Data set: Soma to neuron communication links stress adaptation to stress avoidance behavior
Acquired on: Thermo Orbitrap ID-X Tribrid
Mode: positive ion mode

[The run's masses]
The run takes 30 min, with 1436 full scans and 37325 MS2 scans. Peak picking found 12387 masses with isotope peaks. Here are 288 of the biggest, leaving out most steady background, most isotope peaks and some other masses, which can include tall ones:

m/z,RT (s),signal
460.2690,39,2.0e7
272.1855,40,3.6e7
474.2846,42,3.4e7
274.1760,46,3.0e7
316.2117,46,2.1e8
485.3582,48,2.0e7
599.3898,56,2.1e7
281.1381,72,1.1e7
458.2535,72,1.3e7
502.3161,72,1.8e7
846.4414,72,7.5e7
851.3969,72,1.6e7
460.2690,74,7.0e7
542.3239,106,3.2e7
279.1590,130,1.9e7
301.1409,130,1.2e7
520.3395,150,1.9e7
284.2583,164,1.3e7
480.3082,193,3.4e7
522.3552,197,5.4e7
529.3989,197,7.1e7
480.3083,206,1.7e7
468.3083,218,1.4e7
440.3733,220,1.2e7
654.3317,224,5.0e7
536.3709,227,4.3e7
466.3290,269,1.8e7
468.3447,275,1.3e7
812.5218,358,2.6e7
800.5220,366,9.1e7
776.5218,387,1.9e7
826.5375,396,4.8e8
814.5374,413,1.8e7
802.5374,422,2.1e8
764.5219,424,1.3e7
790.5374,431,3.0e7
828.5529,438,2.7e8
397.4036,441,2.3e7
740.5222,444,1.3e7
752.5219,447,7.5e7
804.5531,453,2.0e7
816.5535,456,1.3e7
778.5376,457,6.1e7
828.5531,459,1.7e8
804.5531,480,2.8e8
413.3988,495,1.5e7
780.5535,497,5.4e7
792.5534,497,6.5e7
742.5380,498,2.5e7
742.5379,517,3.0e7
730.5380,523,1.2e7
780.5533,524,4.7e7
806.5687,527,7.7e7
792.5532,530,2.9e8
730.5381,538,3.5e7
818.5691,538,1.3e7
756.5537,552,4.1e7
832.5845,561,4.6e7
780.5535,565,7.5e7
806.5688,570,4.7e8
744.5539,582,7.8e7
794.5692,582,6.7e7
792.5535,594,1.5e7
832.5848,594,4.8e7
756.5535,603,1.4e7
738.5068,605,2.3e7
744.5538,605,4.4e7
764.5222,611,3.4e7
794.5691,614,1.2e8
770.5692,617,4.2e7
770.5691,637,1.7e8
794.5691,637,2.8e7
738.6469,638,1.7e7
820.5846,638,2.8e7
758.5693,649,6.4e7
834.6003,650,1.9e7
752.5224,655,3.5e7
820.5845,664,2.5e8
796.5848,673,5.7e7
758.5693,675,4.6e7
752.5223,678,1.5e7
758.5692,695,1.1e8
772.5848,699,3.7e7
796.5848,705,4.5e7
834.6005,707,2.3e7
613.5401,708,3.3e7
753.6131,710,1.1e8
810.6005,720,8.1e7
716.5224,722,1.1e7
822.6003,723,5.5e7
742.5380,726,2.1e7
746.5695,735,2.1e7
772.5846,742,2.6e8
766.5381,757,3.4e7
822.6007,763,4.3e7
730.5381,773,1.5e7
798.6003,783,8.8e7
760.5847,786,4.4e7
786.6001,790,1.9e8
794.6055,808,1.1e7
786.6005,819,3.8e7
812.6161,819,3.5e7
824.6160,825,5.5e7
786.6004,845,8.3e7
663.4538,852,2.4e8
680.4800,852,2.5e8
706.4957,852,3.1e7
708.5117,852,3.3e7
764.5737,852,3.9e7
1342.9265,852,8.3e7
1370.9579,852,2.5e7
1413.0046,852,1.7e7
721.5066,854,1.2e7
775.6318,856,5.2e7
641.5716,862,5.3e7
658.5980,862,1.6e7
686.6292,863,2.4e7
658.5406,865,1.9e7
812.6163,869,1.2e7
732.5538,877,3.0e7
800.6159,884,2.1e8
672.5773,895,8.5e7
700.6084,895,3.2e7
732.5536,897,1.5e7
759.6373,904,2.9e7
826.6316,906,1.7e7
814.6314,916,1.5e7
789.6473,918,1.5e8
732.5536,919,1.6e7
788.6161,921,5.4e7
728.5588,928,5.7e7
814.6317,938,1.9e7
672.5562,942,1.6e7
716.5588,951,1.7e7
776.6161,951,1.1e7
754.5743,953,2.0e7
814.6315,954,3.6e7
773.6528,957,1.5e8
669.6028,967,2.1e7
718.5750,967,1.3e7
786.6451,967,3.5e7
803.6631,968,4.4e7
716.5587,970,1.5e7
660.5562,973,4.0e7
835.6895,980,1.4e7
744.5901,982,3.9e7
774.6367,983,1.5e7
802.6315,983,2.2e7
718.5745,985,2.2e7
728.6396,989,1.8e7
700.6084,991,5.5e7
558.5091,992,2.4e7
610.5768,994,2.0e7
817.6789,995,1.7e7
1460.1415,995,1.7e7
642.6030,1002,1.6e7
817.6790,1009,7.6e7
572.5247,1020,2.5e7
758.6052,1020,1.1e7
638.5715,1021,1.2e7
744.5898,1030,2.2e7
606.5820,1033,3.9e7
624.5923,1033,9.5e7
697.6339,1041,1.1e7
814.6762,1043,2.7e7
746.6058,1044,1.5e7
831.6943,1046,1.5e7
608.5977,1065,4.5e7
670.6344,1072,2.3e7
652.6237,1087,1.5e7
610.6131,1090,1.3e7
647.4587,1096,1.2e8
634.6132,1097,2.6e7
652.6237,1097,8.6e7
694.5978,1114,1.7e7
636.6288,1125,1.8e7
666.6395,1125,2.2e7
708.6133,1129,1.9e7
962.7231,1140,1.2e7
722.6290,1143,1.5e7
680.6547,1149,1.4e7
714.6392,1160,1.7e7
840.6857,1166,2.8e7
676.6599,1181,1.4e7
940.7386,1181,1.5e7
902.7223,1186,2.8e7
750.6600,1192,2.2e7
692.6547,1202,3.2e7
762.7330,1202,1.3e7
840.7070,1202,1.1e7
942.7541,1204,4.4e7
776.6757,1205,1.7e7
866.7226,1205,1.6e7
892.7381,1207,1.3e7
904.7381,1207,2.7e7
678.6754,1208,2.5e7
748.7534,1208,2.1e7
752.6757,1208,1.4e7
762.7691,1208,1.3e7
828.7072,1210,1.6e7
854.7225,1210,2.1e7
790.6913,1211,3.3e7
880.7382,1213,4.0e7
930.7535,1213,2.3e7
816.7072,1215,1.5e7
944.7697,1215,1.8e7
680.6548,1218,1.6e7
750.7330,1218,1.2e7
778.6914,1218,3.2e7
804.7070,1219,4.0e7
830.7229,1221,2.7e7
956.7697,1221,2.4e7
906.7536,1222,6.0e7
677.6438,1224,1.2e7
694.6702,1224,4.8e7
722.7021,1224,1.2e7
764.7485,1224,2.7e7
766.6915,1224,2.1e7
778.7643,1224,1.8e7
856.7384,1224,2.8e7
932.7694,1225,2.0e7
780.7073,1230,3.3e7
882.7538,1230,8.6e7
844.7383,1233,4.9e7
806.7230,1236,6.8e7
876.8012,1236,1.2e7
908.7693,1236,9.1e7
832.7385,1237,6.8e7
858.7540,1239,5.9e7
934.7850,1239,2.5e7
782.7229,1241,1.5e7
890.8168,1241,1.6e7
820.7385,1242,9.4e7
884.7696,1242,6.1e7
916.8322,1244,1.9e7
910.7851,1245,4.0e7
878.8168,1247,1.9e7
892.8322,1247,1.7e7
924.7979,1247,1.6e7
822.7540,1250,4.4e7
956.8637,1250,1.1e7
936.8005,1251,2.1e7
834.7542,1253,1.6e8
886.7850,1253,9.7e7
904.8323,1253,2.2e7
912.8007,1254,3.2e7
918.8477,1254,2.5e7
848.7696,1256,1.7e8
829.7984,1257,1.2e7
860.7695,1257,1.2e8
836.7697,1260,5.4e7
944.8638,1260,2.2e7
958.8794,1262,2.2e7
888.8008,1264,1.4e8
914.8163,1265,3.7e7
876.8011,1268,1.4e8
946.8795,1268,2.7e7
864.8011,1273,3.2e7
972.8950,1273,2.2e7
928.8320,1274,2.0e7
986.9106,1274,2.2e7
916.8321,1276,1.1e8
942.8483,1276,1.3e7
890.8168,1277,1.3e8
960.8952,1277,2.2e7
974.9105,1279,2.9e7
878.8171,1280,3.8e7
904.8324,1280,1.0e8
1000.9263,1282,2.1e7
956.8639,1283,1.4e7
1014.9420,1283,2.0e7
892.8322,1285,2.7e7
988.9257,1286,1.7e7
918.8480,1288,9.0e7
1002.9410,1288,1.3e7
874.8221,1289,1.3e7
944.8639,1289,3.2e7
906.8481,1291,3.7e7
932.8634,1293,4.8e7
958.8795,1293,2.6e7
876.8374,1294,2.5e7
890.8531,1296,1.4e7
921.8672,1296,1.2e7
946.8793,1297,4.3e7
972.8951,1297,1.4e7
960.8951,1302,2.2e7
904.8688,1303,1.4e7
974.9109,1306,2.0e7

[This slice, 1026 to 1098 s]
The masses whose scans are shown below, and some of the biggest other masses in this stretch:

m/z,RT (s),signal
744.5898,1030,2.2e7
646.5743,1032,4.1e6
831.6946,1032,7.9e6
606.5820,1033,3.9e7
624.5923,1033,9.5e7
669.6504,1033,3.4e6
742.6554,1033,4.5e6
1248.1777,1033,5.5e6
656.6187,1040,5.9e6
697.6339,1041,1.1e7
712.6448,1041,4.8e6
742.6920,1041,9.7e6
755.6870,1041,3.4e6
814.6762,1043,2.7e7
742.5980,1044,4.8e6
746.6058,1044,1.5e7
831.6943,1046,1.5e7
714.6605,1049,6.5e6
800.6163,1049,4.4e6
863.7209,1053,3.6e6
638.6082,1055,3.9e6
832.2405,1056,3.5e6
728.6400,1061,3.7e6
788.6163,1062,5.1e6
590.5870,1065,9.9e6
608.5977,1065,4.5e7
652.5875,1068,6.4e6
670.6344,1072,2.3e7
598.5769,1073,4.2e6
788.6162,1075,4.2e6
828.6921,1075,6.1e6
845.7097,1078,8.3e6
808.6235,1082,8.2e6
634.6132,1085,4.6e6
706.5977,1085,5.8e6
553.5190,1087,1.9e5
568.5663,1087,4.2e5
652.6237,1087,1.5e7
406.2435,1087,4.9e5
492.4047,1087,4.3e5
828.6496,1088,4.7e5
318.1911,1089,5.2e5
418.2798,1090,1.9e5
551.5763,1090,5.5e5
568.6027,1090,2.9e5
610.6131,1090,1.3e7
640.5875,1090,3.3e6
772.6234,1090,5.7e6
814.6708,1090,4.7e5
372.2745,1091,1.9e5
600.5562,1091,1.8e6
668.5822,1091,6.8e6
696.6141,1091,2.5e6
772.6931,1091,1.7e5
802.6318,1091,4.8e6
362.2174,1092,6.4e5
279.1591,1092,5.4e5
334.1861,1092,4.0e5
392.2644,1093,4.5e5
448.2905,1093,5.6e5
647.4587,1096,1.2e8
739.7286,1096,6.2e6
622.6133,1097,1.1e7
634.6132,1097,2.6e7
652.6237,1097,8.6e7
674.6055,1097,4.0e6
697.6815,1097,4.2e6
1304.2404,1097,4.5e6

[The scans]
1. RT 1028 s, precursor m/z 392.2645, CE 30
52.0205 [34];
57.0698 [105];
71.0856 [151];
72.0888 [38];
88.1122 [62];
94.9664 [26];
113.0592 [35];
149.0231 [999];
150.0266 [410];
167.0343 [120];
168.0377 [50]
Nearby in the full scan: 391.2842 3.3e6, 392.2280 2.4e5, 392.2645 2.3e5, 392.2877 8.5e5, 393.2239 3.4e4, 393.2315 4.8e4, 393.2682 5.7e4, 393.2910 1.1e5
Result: Best ion formula, uncertain: C19H38NO7+. This ion alone may not settle the call. Estimated probability 0.54. The spectrum may be mixed.
Peak formulas, by exact mass:
- 57.0698: C4H9+
- 71.0856: C5H11+
- 88.1122: C5H14N+
- 149.0231: C8H5O3+
- 167.0343: C8H7O4+

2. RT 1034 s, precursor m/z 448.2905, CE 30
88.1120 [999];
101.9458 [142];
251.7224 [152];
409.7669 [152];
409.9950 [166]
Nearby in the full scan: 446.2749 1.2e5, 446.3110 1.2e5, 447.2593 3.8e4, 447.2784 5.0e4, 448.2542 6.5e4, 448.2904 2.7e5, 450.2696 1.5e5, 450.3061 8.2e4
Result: Ranked ion formulas (unconfirmed): C22H42NO8+, score 0.09. Low-mass fragments fit 88.1120 C5H14N+.

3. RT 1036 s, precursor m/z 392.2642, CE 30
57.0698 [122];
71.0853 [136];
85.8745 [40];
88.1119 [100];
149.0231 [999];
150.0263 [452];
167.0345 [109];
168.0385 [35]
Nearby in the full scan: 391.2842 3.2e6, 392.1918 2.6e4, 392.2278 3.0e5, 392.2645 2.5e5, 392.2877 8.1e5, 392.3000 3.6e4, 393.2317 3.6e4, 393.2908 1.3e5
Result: Best ion formula, uncertain: C19H38NO7+. This ion alone may not settle the call. Estimated probability 0.79. The spectrum may be mixed.
Peak formulas, by exact mass:
- 57.0698: C4H9+
- 71.0853: C5H11+
- 88.1119: C5H14N+
- 149.0231: C8H5O3+
- 167.0345: C8H7O4+

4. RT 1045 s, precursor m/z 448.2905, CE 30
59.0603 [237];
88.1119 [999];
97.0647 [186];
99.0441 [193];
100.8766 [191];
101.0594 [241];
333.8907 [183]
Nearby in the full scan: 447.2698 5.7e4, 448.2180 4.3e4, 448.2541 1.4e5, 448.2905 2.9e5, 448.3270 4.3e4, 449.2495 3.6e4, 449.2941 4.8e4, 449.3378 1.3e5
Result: Best ion formula, uncertain: C22H42NO8+. Estimated probability 0.51.
Peak formulas, by exact mass:
- 88.1119: C5H14N+
- 97.0647: C6H9O+
- 99.0441: C5H7O2+
- 101.0594: C5H9O2+

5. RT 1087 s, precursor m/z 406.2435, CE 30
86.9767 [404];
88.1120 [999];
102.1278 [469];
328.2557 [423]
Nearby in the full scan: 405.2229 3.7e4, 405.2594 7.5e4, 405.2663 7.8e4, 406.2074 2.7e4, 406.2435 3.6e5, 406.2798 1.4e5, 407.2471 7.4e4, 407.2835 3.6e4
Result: Best ion formula, uncertain: C19H36NO8+. A better scan would help confirm this. Estimated probability 0.72.
Peak formulas, by exact mass:
- 88.1120: C5H14N+
- 102.1278: C6H16N+
Chance of each structure for C19H32O8 [M+NH4]+:
- C=CC(=O)OCCOCC(CC)(COCCOC)COCCOC(=O)C=C (0.10)
- something else (0.90)

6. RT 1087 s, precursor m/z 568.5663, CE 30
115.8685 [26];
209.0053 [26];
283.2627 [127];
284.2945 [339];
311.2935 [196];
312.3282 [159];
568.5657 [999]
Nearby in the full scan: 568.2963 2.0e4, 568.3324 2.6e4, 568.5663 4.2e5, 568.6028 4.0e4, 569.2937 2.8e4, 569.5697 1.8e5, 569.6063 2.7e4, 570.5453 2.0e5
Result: Composition C36H74NO3+; not identified further. Estimated probability 0.99. Class: Fatty Acyls.
Peak formulas, by exact mass:
- 283.2627: C18H35O2+
- 284.2945: C18H38NO+
- 311.2935: C20H39O2+
- 568.5657: C36H74NO3+ (precursor)

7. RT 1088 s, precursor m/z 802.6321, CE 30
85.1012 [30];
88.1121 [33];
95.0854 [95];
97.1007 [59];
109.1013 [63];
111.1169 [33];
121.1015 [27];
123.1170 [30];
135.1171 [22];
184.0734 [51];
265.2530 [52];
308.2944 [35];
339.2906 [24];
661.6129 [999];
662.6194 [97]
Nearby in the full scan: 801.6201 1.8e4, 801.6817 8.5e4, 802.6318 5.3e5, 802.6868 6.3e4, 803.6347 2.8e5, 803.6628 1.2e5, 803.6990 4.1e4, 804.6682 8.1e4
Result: Composition C45H89NO8P+; not identified further. Estimated probability 1.00. Class: Glycerophospholipids.
Peak formulas, by exact mass:
- 95.0854: C7H11+
- 97.1007: C7H13+
- 109.1013: C8H13+
- 184.0734: C5H15NO4P+
- 265.2530: C18H33O+
- 661.6129: C43H81O4+
- 662.6194: C39H85NO4P+

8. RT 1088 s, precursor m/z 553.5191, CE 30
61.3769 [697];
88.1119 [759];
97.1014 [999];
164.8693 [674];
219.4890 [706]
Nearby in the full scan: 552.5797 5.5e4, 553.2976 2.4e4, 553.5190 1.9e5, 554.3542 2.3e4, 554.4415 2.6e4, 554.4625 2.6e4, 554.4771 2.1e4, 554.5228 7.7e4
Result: Best ion formula, uncertain: C35H69O4+. A better scan would help confirm this. Much of the strong signal is not assigned to this ion.

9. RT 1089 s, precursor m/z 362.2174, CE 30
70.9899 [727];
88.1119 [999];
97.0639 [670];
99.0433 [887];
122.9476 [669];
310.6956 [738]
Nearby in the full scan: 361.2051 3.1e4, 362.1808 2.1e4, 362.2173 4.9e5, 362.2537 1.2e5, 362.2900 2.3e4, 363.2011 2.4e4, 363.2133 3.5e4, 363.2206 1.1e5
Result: Best ion formula, uncertain: C17H32NO7+. A better scan would help confirm this. Estimated probability 0.83.
Peak formulas, by exact mass:
- 88.1119: C5H14N+
- 97.0639: C6H9O+
- 99.0433: C5H7O2+

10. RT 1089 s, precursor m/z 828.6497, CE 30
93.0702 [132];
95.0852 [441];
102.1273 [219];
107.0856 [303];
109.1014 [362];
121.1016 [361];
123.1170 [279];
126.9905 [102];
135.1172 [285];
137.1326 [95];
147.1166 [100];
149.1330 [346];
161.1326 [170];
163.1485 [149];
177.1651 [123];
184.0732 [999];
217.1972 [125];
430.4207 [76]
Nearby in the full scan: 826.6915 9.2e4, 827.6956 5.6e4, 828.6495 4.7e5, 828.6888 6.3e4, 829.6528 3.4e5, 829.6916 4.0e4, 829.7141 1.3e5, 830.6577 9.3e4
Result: Composition C47H91NO8P+; not identified further. Estimated probability 0.95. Class: Glycerophospholipids. A better scan would help confirm this.
Peak formulas, by exact mass:
- 93.0702: C7H9+
- 95.0852: C7H11+
- 102.1273: C6H16N+
- 107.0856: C8H11+
- 109.1014: C8H13+
- 121.1016: C9H13+
- 123.1170: C9H15+
- 126.9905: C4HNO4+•
- 135.1172: C10H15+
- 137.1326: C10H17+
- 147.1166: C11H15+
- 149.1330: C11H17+
- 161.1326: C12H17+
- 163.1485: C12H19+
- 184.0732: C5H15NO4P+

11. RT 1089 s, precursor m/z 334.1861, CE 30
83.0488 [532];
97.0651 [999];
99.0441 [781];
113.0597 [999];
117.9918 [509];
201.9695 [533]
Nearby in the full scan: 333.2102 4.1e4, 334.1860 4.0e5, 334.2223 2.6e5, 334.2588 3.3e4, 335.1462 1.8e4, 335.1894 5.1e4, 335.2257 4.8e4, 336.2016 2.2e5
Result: Composition C15H28NO7+; not identified further. A better scan would help confirm this. Estimated probability 0.95.
Peak formulas, by exact mass:
- 83.0488: C5H7O+
- 97.0651: C6H9O+
- 99.0441: C5H7O2+
- 113.0597: C6H9O2+

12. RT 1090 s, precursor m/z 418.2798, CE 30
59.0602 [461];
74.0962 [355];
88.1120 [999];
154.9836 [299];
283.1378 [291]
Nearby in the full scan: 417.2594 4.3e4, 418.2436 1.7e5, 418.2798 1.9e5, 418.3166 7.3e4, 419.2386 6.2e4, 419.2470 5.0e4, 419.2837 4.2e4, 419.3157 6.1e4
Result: Best ion formula, uncertain: C21H40NO7+. A better scan would help confirm this. Estimated probability 0.83. The spectrum may be mixed.
Peak formulas, by exact mass:
- 74.0962: C4H12N+
- 88.1120: C5H14N+

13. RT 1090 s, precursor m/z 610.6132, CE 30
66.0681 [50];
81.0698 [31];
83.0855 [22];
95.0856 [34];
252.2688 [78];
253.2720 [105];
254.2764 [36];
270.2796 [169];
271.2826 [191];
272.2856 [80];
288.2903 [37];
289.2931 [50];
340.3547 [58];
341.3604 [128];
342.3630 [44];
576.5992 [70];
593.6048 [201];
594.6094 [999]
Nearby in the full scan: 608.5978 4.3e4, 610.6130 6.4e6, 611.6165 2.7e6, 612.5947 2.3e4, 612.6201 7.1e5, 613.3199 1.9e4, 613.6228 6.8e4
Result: Composition C39H80NO3+; not identified further. Much of the strong signal is not assigned to this ion.

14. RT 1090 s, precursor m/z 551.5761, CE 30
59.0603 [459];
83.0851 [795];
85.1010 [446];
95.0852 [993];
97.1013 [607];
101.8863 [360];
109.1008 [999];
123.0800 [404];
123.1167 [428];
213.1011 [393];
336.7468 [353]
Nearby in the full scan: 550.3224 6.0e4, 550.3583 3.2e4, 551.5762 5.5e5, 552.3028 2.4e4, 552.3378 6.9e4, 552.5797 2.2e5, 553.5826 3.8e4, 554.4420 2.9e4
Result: Best ion formula, uncertain: C37H75O2+. This ion alone may not settle the call. Estimated probability 0.88.
Peak formulas, by exact mass:
- 83.0851: C6H11+
- 85.1010: C6H13+
- 95.0852: C7H11+
- 97.1013: C7H13+
- 109.1008: C8H13+
- 123.1167: C9H15+

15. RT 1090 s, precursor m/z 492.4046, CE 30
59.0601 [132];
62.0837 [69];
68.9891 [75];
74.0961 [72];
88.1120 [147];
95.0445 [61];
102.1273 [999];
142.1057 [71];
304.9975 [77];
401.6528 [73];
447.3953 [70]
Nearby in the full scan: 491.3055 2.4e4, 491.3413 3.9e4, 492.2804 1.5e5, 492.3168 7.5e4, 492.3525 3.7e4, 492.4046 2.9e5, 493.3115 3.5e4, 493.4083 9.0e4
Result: Best ion formula, uncertain: C30H54NO4+. Estimated probability 0.65.
Peak formulas, by exact mass:
- 74.0961: C4H12N+
- 88.1120: C5H14N+
- 102.1273: C6H16N+

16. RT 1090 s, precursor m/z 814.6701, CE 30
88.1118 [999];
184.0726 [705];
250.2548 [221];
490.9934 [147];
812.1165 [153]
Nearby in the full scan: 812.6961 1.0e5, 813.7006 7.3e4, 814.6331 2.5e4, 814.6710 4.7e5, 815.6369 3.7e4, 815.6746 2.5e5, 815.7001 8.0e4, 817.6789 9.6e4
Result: Level 4: C47H93NO7P+.
Peak formulas, by exact mass:
- 88.1118: C5H14N+
- 184.0726: C5H15NO4P+

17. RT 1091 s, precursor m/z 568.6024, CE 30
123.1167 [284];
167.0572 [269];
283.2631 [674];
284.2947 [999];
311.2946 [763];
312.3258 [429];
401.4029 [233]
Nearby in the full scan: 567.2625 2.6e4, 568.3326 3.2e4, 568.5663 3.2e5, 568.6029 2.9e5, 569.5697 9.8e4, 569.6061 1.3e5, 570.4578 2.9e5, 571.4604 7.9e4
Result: Composition C37H78NO2+; not identified further. Estimated probability 0.91.
Peak formulas, by exact mass:
- 123.1167: C9H15+
- 283.2631: C18H35O2+
- 284.2947: C18H38NO+
- 311.2946: C20H39O2+
- 312.3258: C20H42NO+

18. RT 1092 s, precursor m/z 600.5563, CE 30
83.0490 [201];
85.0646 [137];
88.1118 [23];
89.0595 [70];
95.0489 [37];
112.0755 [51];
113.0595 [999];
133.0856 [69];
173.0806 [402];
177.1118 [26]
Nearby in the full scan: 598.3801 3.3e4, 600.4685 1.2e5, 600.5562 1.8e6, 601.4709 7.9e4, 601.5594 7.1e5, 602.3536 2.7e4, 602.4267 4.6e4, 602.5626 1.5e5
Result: Best ion formula, uncertain: C36H74NO5+. Estimated probability 0.80.
Peak formulas, by exact mass:
- 83.0490: C5H7O+
- 85.0646: C5H9O+
- 113.0595: C6H9O2+
- 173.0806: C8H13O4+

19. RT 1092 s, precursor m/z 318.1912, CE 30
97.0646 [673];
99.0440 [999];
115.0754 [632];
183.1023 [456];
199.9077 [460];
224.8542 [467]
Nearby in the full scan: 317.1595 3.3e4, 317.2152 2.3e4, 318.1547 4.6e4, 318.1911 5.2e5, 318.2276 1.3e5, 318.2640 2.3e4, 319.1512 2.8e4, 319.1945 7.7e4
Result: Best ion formula, uncertain: C15H28NO6+. A better scan would help confirm this. Estimated probability 0.89.
Peak formulas, by exact mass:
- 97.0646: C6H9O+
- 99.0440: C5H7O2+
- 115.0754: C6H11O2+

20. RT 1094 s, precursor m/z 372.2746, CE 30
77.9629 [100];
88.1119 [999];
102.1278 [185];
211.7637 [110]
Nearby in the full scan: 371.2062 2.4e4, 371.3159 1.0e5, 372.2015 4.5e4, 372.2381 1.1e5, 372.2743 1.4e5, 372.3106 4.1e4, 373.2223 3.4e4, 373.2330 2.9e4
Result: Best ion formula, uncertain: C20H38NO5+. A better scan would help confirm this. Estimated probability 0.88. The spectrum may be mixed.
Peak formulas, by exact mass:
- 88.1119: C5H14N+
- 102.1278: C6H16N+
Chance of each structure for C20H34O5 [M+NH4]+:
- PGD1, CCCCCC(O)C=CC1C(=O)CC(O)C1CCCCCCC(=O)O (0.21)
- alprostadil, CCCCCC(O)C=CC1C(O)CC(=O)C1CCCCCCC(=O)O (0.03)
- something else (0.76)

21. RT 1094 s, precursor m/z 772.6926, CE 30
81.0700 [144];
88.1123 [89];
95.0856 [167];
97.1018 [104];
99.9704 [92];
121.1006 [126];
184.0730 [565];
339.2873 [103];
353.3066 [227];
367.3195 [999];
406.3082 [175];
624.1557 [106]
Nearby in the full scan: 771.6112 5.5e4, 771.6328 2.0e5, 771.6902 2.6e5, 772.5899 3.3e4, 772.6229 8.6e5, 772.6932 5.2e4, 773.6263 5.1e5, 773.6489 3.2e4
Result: Low-mass fragments fit 121.1006 C9H13+, 95.0856 C7H11+, 88.1123 C5H14N+, 81.0700 C6H9+. The spectrum may be mixed.

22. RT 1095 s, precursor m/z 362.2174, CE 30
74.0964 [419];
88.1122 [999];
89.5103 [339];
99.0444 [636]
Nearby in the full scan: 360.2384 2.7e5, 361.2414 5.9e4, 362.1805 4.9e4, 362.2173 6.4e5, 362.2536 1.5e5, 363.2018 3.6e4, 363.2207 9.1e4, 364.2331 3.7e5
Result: Best ion formula, uncertain: C17H32NO7+. A better scan would help confirm this. Estimated probability 0.83.
Peak formulas, by exact mass:
- 74.0964: C4H12N+
- 88.1122: C5H14N+
- 99.0444: C5H7O2+

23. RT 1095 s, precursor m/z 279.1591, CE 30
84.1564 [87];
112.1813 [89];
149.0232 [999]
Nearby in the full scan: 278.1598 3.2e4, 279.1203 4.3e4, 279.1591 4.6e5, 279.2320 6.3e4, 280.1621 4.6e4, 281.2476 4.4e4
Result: Composition C16H23O4+; not identified further. Estimated probability 0.98. Class: Benzene and substituted derivatives. A better scan would help confirm this.
Peak formulas, by exact mass:
- 149.0232: C8H5O3+
Chance of each structure for C16H22O4 [M+H]+:
- Dibutyl phthalate, CCCCOC(=O)c1ccccc1C(=O)OCCCC (0.29)
- Diisobutyl phthalate, CC(C)COC(=O)c1ccccc1C(=O)OCC(C)C (0.08)
- Octyl hydrogen phthalate, CCCCCCCCOC(=O)c1ccccc1C(=O)O (0.07)
- MEHP, CCCCC(CC)COC(=O)c1ccccc1C(=O)O (0.03)
- something else (0.53)

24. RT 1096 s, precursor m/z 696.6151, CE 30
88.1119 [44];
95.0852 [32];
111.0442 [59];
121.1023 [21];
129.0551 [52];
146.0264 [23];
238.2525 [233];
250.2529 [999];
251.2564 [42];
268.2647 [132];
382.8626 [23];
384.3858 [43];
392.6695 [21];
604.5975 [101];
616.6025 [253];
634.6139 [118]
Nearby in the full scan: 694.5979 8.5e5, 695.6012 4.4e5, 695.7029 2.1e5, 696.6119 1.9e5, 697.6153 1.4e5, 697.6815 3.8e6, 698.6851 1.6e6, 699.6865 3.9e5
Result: Ranked ion formulas (unconfirmed): C42H82NO6+, score 0.38. Low-mass fragments fit 111.0442 C6H7O2+.

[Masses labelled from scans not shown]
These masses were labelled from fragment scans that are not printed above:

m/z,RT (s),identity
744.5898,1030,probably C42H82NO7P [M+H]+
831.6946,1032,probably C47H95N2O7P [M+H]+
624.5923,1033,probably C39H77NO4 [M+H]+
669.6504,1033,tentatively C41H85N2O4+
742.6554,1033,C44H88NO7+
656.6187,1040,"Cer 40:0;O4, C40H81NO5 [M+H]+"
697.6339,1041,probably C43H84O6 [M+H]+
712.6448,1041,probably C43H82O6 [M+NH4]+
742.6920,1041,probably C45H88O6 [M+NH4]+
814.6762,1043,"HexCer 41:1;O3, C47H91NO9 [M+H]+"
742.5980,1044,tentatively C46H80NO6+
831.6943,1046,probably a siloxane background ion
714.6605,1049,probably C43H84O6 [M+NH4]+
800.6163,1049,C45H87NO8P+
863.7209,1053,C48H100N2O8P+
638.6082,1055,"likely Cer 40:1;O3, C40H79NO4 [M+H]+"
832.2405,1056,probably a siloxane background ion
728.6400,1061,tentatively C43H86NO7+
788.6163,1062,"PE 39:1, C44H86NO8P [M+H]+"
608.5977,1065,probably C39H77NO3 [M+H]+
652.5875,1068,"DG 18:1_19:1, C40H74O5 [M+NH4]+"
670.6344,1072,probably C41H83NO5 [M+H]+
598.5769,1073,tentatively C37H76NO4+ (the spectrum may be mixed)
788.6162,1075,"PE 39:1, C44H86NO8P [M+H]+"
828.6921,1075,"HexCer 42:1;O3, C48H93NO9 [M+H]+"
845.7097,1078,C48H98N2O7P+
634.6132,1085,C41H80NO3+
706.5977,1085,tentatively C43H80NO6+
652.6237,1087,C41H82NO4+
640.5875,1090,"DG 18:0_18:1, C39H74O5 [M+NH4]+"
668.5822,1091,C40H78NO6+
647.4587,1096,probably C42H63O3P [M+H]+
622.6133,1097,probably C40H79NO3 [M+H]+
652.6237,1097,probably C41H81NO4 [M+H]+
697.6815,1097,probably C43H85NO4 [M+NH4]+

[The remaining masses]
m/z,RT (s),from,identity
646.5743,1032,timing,probably [M+Na]+ of the molecule that gives 624.5923 (C39H77NO4)
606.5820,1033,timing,probably [M+H-H2O]+ of the molecule that gives 624.5923 (C39H77NO4)
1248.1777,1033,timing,probably [2M+H]+ of the molecule that gives 624.5923 (C39H77NO4)
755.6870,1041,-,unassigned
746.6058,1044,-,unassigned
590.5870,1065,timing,probably [M+H-H2O]+ of the molecule that gives 608.5977 (C39H77NO3)
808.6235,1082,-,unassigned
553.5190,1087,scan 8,tentatively C35H69O4+ (the spectrum may be mixed)
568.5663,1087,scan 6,C36H74NO3+
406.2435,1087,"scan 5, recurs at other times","tentatively C19H36NO8+ (perhaps background, or a peak's tail)"
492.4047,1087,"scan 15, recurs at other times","tentatively C30H54NO4+ (perhaps background, or a peak's tail)"
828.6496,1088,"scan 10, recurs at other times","probably C47H91NO8P+ (perhaps background, or a peak's tail)"
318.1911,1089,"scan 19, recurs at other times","tentatively C15H28NO6+ (perhaps background, or a peak's tail)"
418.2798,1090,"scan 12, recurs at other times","tentatively C21H40NO7+ (the spectrum may be mixed) (perhaps background, or a peak's tail)"
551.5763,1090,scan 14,tentatively C37H75O2+
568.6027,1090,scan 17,C37H78NO2+
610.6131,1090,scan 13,probably C39H80NO3+ (the spectrum may be mixed)
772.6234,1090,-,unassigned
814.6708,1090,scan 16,C47H93NO7P+
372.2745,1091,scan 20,tentatively C20H38NO5+ (the spectrum may be mixed)
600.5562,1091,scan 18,tentatively C36H74NO5+
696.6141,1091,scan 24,unassigned
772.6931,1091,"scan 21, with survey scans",probably an isotope peak of 770.6866
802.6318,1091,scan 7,C45H89NO8P+
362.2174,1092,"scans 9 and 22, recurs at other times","tentatively C17H32NO7+ (perhaps background, or a peak's tail)"
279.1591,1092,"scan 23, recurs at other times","probably C16H23O4+ (perhaps background, or a peak's tail)"
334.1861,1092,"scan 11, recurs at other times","probably C15H28NO7+ (perhaps background, or a peak's tail)"
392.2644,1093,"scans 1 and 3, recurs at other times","tentatively C19H38NO7+ (the spectrum may be mixed) (perhaps background, or a peak's tail)"
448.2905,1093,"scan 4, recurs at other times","tentatively C22H42NO8+ (perhaps background, or a peak's tail)"
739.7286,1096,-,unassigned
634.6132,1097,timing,probably [M+H-H2O]+ of the molecule that gives 652.6237 (C41H81NO4)
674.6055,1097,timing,probably [M+Na]+ of the molecule that gives 652.6237 (C41H81NO4)
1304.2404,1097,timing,probably [2M+H]+ of the molecule that gives 652.6237 (C41H81NO4)

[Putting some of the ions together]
- At 1033 s, 4 masses probably come from one molecule, C39H77NO4: 624.5923 [M+H]+, 646.5743 [M+Na]+, 606.5820 [M+H-H2O]+ and 1248.1777 [2M+H]+.
- At 1065 s, 2 masses probably come from one molecule, C39H77NO3: 608.5977 [M+H]+ and 590.5870 [M+H-H2O]+.
- At 1097 s, 4 masses probably come from one molecule, C41H81NO4: 652.6237 [M+H]+, 674.6055 [M+Na]+, 634.6132 [M+H-H2O]+ and 1304.2404 [2M+H]+.